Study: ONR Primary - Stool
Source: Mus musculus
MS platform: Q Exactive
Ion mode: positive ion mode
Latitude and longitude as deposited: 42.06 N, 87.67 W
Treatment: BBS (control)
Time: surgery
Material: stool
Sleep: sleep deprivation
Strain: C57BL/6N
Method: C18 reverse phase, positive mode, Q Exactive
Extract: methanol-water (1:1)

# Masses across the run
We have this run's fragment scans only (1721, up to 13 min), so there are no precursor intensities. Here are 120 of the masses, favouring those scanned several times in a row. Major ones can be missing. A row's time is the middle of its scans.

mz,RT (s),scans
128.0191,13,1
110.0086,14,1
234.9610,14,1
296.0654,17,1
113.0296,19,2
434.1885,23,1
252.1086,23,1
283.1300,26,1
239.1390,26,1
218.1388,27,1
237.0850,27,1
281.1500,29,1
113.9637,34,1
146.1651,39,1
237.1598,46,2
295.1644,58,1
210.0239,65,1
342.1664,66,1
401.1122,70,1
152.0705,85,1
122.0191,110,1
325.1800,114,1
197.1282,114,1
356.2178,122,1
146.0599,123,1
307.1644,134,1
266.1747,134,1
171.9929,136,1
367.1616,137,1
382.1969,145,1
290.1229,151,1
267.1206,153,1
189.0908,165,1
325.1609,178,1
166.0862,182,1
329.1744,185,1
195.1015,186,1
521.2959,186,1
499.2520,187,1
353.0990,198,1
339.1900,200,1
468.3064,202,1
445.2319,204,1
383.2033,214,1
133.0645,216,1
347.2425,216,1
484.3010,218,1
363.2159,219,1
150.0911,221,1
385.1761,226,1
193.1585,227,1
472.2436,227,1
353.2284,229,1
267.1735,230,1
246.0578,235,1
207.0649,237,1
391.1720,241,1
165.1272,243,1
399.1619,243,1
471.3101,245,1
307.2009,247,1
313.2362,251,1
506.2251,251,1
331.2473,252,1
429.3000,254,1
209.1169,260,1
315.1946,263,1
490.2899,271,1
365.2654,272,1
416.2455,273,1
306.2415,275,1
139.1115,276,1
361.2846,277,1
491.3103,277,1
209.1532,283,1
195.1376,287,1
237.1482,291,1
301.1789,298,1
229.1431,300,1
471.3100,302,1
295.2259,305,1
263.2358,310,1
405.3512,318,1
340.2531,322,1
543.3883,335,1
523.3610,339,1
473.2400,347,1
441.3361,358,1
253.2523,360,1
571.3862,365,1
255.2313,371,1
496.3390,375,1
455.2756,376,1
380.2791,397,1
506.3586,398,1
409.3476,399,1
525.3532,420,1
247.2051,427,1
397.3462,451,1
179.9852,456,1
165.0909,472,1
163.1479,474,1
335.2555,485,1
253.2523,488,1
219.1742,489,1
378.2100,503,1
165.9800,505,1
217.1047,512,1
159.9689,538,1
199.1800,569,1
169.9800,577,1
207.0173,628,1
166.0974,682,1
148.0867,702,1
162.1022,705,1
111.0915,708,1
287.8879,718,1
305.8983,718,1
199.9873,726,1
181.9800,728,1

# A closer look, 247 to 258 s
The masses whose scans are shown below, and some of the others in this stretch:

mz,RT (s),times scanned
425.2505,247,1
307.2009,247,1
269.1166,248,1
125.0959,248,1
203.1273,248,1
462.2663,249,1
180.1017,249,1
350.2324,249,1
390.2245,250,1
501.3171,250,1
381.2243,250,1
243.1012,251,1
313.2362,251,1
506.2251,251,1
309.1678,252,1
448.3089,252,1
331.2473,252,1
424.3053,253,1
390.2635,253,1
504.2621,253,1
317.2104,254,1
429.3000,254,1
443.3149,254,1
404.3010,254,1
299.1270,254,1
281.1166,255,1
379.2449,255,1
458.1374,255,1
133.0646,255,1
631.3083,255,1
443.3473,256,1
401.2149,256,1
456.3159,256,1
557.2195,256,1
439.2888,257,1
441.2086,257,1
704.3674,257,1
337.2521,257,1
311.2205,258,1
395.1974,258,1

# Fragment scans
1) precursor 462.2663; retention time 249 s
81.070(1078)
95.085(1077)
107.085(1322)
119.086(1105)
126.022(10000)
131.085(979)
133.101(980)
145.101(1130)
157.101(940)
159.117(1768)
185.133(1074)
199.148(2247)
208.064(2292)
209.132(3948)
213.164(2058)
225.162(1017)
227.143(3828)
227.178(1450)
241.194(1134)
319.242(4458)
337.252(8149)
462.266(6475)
Tentative composition C26H40NO4S+. (p = 0.64).
Peaks: m/z 81.070 C6H9+; m/z 95.085 C7H11+; m/z 107.085 C8H11+; m/z 119.086 C9H11+; m/z 126.022 C2H8NO3S+; m/z 131.085 C10H11+; m/z 133.101 C10H13+; m/z 145.101 C11H13+; m/z 157.101 C12H13+; m/z 159.117 C12H15+; m/z 185.133 C14H17+; m/z 199.148 C15H19+; m/z 208.064 C7H14NO4S+; m/z 209.132 C16H17+; m/z 213.164 C16H21+; m/z 227.143 C16H19O+; m/z 241.194 C18H25+; m/z 319.242 C24H31+; m/z 337.252 C24H33O+; m/z 462.266 C26H40NO4S+ (precursor)

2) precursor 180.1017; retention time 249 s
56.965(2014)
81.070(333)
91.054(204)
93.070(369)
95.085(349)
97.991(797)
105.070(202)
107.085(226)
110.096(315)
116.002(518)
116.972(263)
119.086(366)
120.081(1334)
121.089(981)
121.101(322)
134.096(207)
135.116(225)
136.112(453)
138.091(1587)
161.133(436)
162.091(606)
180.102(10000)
Ion formula C10H14NO2+; adduct and structure open. (p = 0.99).
Peaks: m/z 81.070 C6H9+ (loss of C4H5NO2); m/z 91.054 C7H7+ (loss of C3H7NO2); m/z 93.070 C7H9+ (loss of C3H5NO2); m/z 95.085 C7H11+ (loss of C3H3NO2); m/z 105.070 C8H9+ (loss of C2H5NO2); m/z 107.085 C8H11+ (loss of C2H3NO2); m/z 110.096 C7H12N+ (loss of C3H2O2); m/z 119.086 C9H11+ (loss of CH3NO2); m/z 120.081 C8H10N+ (loss of C2H4O2); m/z 121.089 C8H11N+•; m/z 121.101 C9H13+ (loss of CHNO2); m/z 134.096 C9H12N+ (loss of CH2O2); m/z 136.112 C9H14N+ (loss of CO2); m/z 138.091 C8H12NO+ (loss of C2H2O); m/z 162.091 C10H12NO+ (loss of H2O); m/z 180.102 C10H14NO2+ (precursor)

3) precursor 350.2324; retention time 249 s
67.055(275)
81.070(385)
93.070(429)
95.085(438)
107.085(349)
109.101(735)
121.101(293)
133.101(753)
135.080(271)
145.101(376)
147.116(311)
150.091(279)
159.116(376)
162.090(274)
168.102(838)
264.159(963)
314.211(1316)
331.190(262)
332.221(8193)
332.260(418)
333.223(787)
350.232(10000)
Ion formula C20H32NO4+; adduct and structure open. (p = 1.00).
Peaks: m/z 81.070 C6H9+; m/z 93.070 C7H9+; m/z 95.085 C7H11+; m/z 107.085 C8H11+; m/z 109.101 C8H13+; m/z 133.101 C10H13+; m/z 145.101 C11H13+; m/z 159.116 C12H15+; m/z 168.102 C9H14NO2+; m/z 264.159 C15H22NO3+ (loss of C5H10O); m/z 314.211 C20H28NO2+ (loss of 2 H2O); m/z 332.221 C20H30NO3+ (loss of H2O); m/z 350.232 C20H32NO4+ (precursor)

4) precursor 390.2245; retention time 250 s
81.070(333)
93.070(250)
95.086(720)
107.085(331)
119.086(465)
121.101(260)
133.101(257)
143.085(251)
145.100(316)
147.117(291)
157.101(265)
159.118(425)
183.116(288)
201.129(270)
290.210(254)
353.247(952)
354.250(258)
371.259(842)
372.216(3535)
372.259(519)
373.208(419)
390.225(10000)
Tentative composition C20H33NNaO5+. (p = 0.51).
Peaks: m/z 81.070 C6H9+; m/z 93.070 C7H9+; m/z 95.086 C7H11+; m/z 107.085 C8H11+; m/z 119.086 C9H11+; m/z 121.101 C9H13+; m/z 133.101 C10H13+; m/z 143.085 C11H11+; m/z 147.117 C11H15+; m/z 157.101 C12H13+; m/z 183.116 C14H15+; m/z 290.210 C16H29NNaO2+; m/z 372.216 C20H31NNaO4+ (loss of H2O); m/z 390.225 C20H33NNaO5+ (precursor)

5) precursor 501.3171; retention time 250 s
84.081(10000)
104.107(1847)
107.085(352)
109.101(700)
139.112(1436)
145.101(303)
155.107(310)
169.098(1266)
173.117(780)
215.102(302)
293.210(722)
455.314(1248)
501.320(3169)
Ranked ion formulas (unconfirmed): C25H45N2O8+, score 0.71; C26H49N2O3S2+, score 0.25. Top candidate: [M+H]+ of C25H44N2O8. Assuming C25H45N2O8+: fragment formulas: 293.210 C18H29O3+, 173.117 C9H17O3+, 169.098 C8H13N2O2+, 139.112 C9H15O+, 109.101 C8H13+, 104.107 C5H14NO+, 84.081 C5H10N+.

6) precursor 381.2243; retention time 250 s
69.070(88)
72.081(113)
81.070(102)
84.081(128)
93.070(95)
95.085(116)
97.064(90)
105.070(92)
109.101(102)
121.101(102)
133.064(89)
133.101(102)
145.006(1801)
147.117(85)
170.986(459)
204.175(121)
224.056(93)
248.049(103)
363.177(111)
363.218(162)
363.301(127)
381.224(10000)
Tentative composition C19H34NaO6+. This ion alone may not settle the call.

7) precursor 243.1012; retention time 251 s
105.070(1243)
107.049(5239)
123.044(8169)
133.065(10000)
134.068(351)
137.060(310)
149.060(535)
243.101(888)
Level 2: Equol | C15H14O3 | [M+H]+ | c1cc(O)ccc1C1COc2cc(O)ccc2C1 No standard was run, so an isomer is possible.
Peaks: m/z 105.070 C8H9+; m/z 107.049 C7H7O+ hydroxybenzyl; m/z 123.044 C7H7O2+; m/z 133.065 C9H9O+; m/z 137.060 C8H9O2+; m/z 149.060 C9H9O2+ (loss of C6H6O); m/z 243.101 C15H15O3+ (precursor)

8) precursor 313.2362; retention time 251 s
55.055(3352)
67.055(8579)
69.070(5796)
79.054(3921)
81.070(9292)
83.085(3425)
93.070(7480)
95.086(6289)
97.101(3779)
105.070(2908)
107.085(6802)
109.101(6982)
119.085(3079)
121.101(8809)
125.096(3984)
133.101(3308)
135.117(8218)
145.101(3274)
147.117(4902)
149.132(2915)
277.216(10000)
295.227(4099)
Tentatively the lipid FA 18:1;O3 (C18H34O5, [M+H-H2O]+). (p = 0.50).
Peaks: m/z 55.055 C4H7+; m/z 67.055 C5H7+; m/z 69.070 C5H9+; m/z 79.054 C6H7+; m/z 81.070 C6H9+; m/z 83.085 C6H11+; m/z 93.070 C7H9+; m/z 95.086 C7H11+; m/z 97.101 C7H13+; m/z 105.070 C8H9+; m/z 107.085 C8H11+; m/z 109.101 C8H13+; m/z 119.085 C9H11+; m/z 121.101 C9H13+; m/z 125.096 C8H13O+; m/z 133.101 C10H13+; m/z 135.117 C10H15+; m/z 145.101 C11H13+; m/z 147.117 C11H15+; m/z 149.132 C11H17+; m/z 277.216 C18H29O2+ (loss of 2 H2O); m/z 295.227 C18H31O3+ (loss of H2O)

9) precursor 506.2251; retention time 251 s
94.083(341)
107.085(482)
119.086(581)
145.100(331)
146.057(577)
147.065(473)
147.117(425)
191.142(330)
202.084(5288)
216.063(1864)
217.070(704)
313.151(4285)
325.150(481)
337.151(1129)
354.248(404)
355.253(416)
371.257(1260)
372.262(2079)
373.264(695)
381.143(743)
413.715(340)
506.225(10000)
Likely formula C26H33N3O6 ([M+Na]+, ion C26H33N3NaO6+). (p = 0.85).
Peaks: m/z 107.085 C8H11+; m/z 119.086 C9H11+; m/z 146.057 C7H9NNaO+; m/z 147.065 C6H11O4+; m/z 147.117 C11H15+; m/z 191.142 C13H19O+; m/z 202.084 C10H13NNaO2+; m/z 216.063 C10H11NNaO3+; m/z 217.070 C9H13O6+; m/z 313.151 C16H22N2NaO3+; m/z 337.151 C18H22N2NaO3+; m/z 506.225 C26H33N3NaO6+ (precursor)

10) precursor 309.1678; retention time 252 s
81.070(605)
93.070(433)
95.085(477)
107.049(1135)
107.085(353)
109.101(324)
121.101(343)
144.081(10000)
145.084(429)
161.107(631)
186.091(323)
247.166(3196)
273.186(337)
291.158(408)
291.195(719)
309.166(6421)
Likely formula C15H26O5 ([M+Na]+, ion C15H26NaO5+).

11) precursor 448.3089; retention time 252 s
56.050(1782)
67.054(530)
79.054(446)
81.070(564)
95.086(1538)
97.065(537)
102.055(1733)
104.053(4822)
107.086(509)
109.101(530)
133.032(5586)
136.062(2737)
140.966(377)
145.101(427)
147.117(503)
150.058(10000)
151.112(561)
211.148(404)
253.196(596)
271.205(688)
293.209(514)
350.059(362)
By mass alone: 151.112 C10H15O+, 147.117 C11H15+, 136.062 C5H6N5+, 109.101 C8H13+, 107.086 C8H11+, 102.055 C4H8NO2+, 97.065 C6H9O+, 95.086 C7H11+, 81.070 C6H9+, 67.054 C5H7+, 56.050 C3H6N+. Ranked ion formulas (unconfirmed): C23H46NO5S+, score 0.38.

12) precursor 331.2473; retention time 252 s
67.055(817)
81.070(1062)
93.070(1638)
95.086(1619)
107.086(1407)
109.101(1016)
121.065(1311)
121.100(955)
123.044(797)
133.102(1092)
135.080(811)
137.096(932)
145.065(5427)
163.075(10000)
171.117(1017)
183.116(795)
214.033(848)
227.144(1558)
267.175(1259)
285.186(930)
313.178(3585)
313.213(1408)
Likely formula C18H34O5 ([M+H]+, ion C18H35O5+). (p = 0.73).
Peaks: m/z 67.055 C5H7+; m/z 81.070 C6H9+; m/z 93.070 C7H9+; m/z 95.086 C7H11+; m/z 107.086 C8H11+; m/z 109.101 C8H13+; m/z 121.065 C8H9O+; m/z 121.100 C9H13+; m/z 123.044 C7H7O2+; m/z 133.102 C10H13+; m/z 135.080 C9H11O+; m/z 137.096 C9H13O+; m/z 145.065 C10H9O+; m/z 163.075 C10H11O2+; m/z 171.117 C13H15+

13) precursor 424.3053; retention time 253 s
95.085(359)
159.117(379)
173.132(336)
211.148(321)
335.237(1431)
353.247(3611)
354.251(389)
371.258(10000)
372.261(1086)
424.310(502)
Likely 3-Dehydrocholic acid, CC(CCC(=O)O)C1CCC2C3C(O)CC4CC(=O)CCC4(C)C3CC(O)C12C or a close isomer (C24H38O5, [M+NH4]+). (p = 0.88).
Peaks: m/z 335.237 C24H31O+; m/z 353.247 C24H33O2+; m/z 371.258 C24H35O3+ (loss of 2 H2O + NH3); m/z 424.310 C24H42NO5+ (precursor)
Ranked candidates for C24H38O5 [M+NH4]+: 39% 3-Dehydrocholic acid, CC(CCC(=O)O)C1CCC2C3C(O)CC4CC(=O)CCC4(C)C3CC(O)C12C; 61% other

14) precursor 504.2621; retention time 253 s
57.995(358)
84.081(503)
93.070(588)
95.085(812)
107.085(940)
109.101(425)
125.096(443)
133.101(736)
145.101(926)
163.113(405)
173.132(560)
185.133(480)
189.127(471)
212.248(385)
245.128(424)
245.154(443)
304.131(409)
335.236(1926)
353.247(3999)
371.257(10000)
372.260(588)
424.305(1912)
Likely formula C24H38O8S ([M+NH4]+, ion C24H42NO8S+). Some main peaks are unassigned, so the spectrum may be mixed.

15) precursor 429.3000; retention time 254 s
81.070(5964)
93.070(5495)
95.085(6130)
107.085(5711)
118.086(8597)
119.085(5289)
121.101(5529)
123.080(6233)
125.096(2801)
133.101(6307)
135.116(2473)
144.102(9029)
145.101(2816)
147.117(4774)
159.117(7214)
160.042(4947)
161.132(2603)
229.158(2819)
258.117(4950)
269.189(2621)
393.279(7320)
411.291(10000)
Ion formula C27H41O4+; adduct and structure open. (p = 1.00).
Peaks: m/z 81.070 C6H9+; m/z 93.070 C7H9+; m/z 95.085 C7H11+; m/z 107.085 C8H11+; m/z 119.085 C9H11+; m/z 121.101 C9H13+; m/z 123.080 C8H11O+; m/z 125.096 C8H13O+; m/z 133.101 C10H13+; m/z 135.116 C10H15+; m/z 145.101 C11H13+; m/z 147.117 C11H15+; m/z 159.117 C12H15+; m/z 161.132 C12H17+; m/z 229.158 C16H21O+; m/z 269.189 C19H25O+; m/z 393.279 C27H37O2+ (loss of 2 H2O)

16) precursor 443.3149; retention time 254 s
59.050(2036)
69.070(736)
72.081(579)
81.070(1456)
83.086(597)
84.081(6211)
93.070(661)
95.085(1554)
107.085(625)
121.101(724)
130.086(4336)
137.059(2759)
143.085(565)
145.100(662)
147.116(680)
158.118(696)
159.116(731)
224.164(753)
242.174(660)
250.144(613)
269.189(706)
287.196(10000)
By mass alone: 159.116 C12H15+, 158.118 C8H16NO2+, 147.116 C11H15+, 145.100 C11H13+, 143.085 C11H11+, 130.086 C6H12NO2+, 121.101 C9H13+, 107.085 C8H11+, 95.085 C7H11+, 93.070 C7H9+, 84.081 C5H10N+, 83.086 C6H11+, 81.070 C6H9+, 72.081 C4H10N+, 69.070 C5H9+, 59.050 C3H7O+.

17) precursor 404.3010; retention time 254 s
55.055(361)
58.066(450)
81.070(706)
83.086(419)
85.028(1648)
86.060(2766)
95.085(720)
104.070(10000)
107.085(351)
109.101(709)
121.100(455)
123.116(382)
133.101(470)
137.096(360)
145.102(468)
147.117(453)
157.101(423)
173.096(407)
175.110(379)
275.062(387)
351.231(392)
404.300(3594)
Tentatively the lipid CAR 14:0;O2 (C21H41NO6, [M+H]+). A better scan would help confirm this. (p = 0.50).
Peaks: m/z 58.066 C3H8N+; m/z 81.070 C6H9+; m/z 83.086 C6H11+; m/z 85.028 C4H5O2+; m/z 86.060 C4H8NO+; m/z 95.085 C7H11+; m/z 104.070 C4H10NO2+; m/z 109.101 C8H13+; m/z 121.100 C9H13+; m/z 133.101 C10H13+; m/z 147.117 C11H15+; m/z 157.101 C12H13+; m/z 173.096 C12H13O+; m/z 404.300 C21H42NO6+ (precursor)

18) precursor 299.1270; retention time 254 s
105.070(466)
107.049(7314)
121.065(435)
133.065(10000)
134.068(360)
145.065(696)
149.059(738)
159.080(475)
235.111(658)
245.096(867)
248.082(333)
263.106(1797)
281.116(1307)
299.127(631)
Putatively Enterolactone (C18H18O4, [M+H]+): c1c(O)cccc1CC1COC(=O)C1Cc1cccc(O)c1.
Peaks: m/z 105.070 C8H9+; m/z 107.049 C7H7O+; m/z 121.065 C8H9O+; m/z 133.065 C9H9O+; m/z 145.065 C10H9O+; m/z 149.059 C9H9O2+; m/z 159.080 C11H11O+; m/z 235.111 C17H15O+ (loss of CH2O2 + H2O); m/z 245.096 C18H13O+ (loss of 3 H2O); m/z 263.106 C18H15O2+ (loss of 2 H2O); m/z 281.116 C18H17O3+ (loss of H2O); m/z 299.127 C18H19O4+ (precursor)

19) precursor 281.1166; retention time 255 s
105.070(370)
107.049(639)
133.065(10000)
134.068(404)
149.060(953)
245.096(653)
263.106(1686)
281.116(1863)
Comes out with scan 18, and together they fit one molecule, C18H18O4, as [M+H]+ there and [M+H-H2O]+ here. That would make the ion C18H17O3+.
Peaks: m/z 107.049 C7H7O+; m/z 133.065 C9H9O+; m/z 149.060 C9H9O2+; m/z 245.096 C18H13O+ (loss of 2 H2O); m/z 263.106 C18H15O2+ (loss of H2O); m/z 281.116 C18H17O3+ (precursor)

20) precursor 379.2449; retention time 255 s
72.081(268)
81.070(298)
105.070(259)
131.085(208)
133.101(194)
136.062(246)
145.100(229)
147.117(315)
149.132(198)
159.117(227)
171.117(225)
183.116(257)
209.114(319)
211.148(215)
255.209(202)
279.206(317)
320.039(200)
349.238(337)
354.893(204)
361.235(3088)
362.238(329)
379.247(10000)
Tentative composition C20H36NaO5+. (p = 0.55).
Peaks: m/z 81.070 C6H9+; m/z 105.070 C8H9+; m/z 131.085 C10H11+; m/z 133.101 C10H13+; m/z 145.100 C11H13+; m/z 147.117 C11H15+; m/z 149.132 C11H17+; m/z 159.117 C12H15+; m/z 171.117 C13H15+; m/z 183.116 C14H15+; m/z 209.114 C10H18NaO3+; m/z 361.235 C20H34NaO4+ (loss of H2O); m/z 379.247 C20H36NaO5+ (precursor)

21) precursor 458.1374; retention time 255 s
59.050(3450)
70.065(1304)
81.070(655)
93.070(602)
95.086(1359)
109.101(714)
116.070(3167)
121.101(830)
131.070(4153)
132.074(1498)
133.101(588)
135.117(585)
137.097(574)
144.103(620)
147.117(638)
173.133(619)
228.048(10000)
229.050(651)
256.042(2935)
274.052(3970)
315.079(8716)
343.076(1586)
By mass alone: 173.133 C13H17+, 147.117 C11H15+, 137.097 C9H13O+, 135.117 C10H15+, 133.101 C10H13+, 131.070 C6H11O3+, 121.101 C9H13+, 116.070 C5H10NO2+, 109.101 C8H13+, 95.086 C7H11+, 93.070 C7H9+, 81.070 C6H9+, 70.065 C4H8N+, 59.050 C3H7O+. Ranked ion formulas (unconfirmed): C22H24N3O6S+, score 0.50.

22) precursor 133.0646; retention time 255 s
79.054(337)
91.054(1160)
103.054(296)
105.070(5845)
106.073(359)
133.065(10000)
Ion formula C9H9O+; adduct and structure open. (p = 1.00).
Peaks: m/z 79.054 C6H7+ (loss of C3H2O); m/z 91.054 C7H7+ (loss of C2H2O); m/z 103.054 C8H7+ (loss of CH2O); m/z 105.070 C8H9+ (loss of CO); m/z 133.065 C9H9O+ (precursor)

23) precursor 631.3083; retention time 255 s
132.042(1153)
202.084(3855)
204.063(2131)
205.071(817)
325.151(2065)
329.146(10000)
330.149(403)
Tentative composition C33H44N4NaO7+. (p = 0.51).
Peaks: m/z 132.042 C6H7NNaO+; m/z 202.084 C10H13NNaO2+; m/z 204.063 C9H11NNaO3+; m/z 205.071 C8H13O6+
Ranked candidates for C33H44N4O7 [M+Na]+: 25% CCC1=C(C)C(Cc2[nH]c(Cc3[nH]c(CC4NC(=O)C(C)=C4CCO)c(C)c3CCC(=O)O)c(CCC(=O)O)c2C)NC1=O; 75% other

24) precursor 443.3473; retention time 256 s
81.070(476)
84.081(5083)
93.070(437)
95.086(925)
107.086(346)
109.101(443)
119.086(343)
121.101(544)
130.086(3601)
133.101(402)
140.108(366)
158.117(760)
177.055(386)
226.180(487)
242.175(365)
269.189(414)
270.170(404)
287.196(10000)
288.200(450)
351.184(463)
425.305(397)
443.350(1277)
Tentative composition C24H47N2O5+. A better scan would help confirm this. (p = 0.75).
Peaks: m/z 81.070 C6H9+; m/z 84.081 C5H10N+; m/z 93.070 C7H9+; m/z 95.086 C7H11+; m/z 109.101 C8H13+; m/z 121.101 C9H13+; m/z 130.086 C6H12NO2+; m/z 133.101 C10H13+; m/z 158.117 C8H16NO2+; m/z 226.180 C13H24NO2+; m/z 270.170 C14H24NO4+; m/z 287.196 C14H27N2O4+; m/z 443.350 C24H47N2O5+ (precursor)

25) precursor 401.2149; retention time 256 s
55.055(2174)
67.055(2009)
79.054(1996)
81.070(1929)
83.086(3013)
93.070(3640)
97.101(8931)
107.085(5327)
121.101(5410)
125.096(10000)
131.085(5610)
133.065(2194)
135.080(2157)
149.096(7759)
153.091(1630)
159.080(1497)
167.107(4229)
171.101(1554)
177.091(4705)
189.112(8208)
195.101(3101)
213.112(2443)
Likely formula C20H32O8 ([M+H]+, ion C20H33O8+). (p = 0.92).
Peaks: m/z 55.055 C4H7+; m/z 67.055 C5H7+; m/z 79.054 C6H7+; m/z 81.070 C6H9+; m/z 83.086 C6H11+; m/z 93.070 C7H9+; m/z 97.101 C7H13+; m/z 107.085 C8H11+; m/z 121.101 C9H13+; m/z 125.096 C8H13O+; m/z 131.085 C10H11+; m/z 133.065 C9H9O+; m/z 135.080 C9H11O+; m/z 149.096 C10H13O+; m/z 153.091 C9H13O2+; m/z 159.080 C11H11O+; m/z 167.107 C10H15O2+; m/z 171.101 C9H15O3+; m/z 177.091 C11H13O2+; m/z 189.112 C9H17O4+; m/z 195.101 C11H15O3+; m/z 213.112 C11H17O4+

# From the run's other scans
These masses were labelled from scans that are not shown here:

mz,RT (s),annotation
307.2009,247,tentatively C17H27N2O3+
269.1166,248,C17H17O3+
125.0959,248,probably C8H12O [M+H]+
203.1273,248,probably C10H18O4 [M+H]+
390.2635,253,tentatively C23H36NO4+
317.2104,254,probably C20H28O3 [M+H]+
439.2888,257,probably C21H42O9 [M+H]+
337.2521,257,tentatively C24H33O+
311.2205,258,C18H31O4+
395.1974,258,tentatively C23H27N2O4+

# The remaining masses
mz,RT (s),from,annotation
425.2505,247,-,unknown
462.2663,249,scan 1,tentatively C26H40NO4S+
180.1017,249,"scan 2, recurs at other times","C10H14NO2+ (perhaps background, or a peak's tail)"
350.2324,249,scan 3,C20H32NO4+
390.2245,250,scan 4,tentatively C20H33NNaO5+
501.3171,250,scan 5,unknown
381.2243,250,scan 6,tentatively C19H34NaO6+
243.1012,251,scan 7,"putatively Equol, C15H14O3 [M+H]+"
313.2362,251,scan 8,"tentatively FA 18:1;O3, C18H34O5 [M+H-H2O]+"
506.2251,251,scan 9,probably C26H33N3O6 [M+Na]+
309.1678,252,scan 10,probably C15H26O5 [M+Na]+
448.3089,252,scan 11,unknown
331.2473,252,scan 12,probably C18H34O5 [M+H]+
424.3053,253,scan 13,"likely 3-Dehydrocholic acid or an isomer, C24H38O5 [M+NH4]+"
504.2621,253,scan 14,probably C24H38O8S [M+NH4]+ (the spectrum may be mixed)
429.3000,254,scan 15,C27H41O4+
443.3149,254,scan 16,unknown
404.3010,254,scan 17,"tentatively CAR 14:0;O2, C21H41NO6 [M+H]+"
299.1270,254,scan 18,"putatively Enterolactone, C18H18O4 [M+H]+"
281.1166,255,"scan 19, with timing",probably [M+H-H2O]+ of the molecule that gives 299.1270 (putatively Enterolactone)
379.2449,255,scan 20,tentatively C20H36NaO5+
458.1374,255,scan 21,unknown
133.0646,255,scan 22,C9H9O+
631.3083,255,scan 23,tentatively C33H44N4NaO7+
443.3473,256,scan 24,tentatively C24H47N2O5+
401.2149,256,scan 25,probably C20H32O8 [M+H]+
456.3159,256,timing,probably [M+NH4]+ of the molecule that gives 439.2888 (C21H42O9)
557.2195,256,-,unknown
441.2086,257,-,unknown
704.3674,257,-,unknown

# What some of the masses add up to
- At 254 s, 2 masses probably come from one molecule, putatively Enterolactone (C18H18O4): 299.1270 [M+H]+ and 281.1166 [M+H-H2O]+.
- At 257 s, 2 masses probably come from one molecule, C21H42O9: 439.2888 [M+H]+ and 456.3159 [M+NH4]+.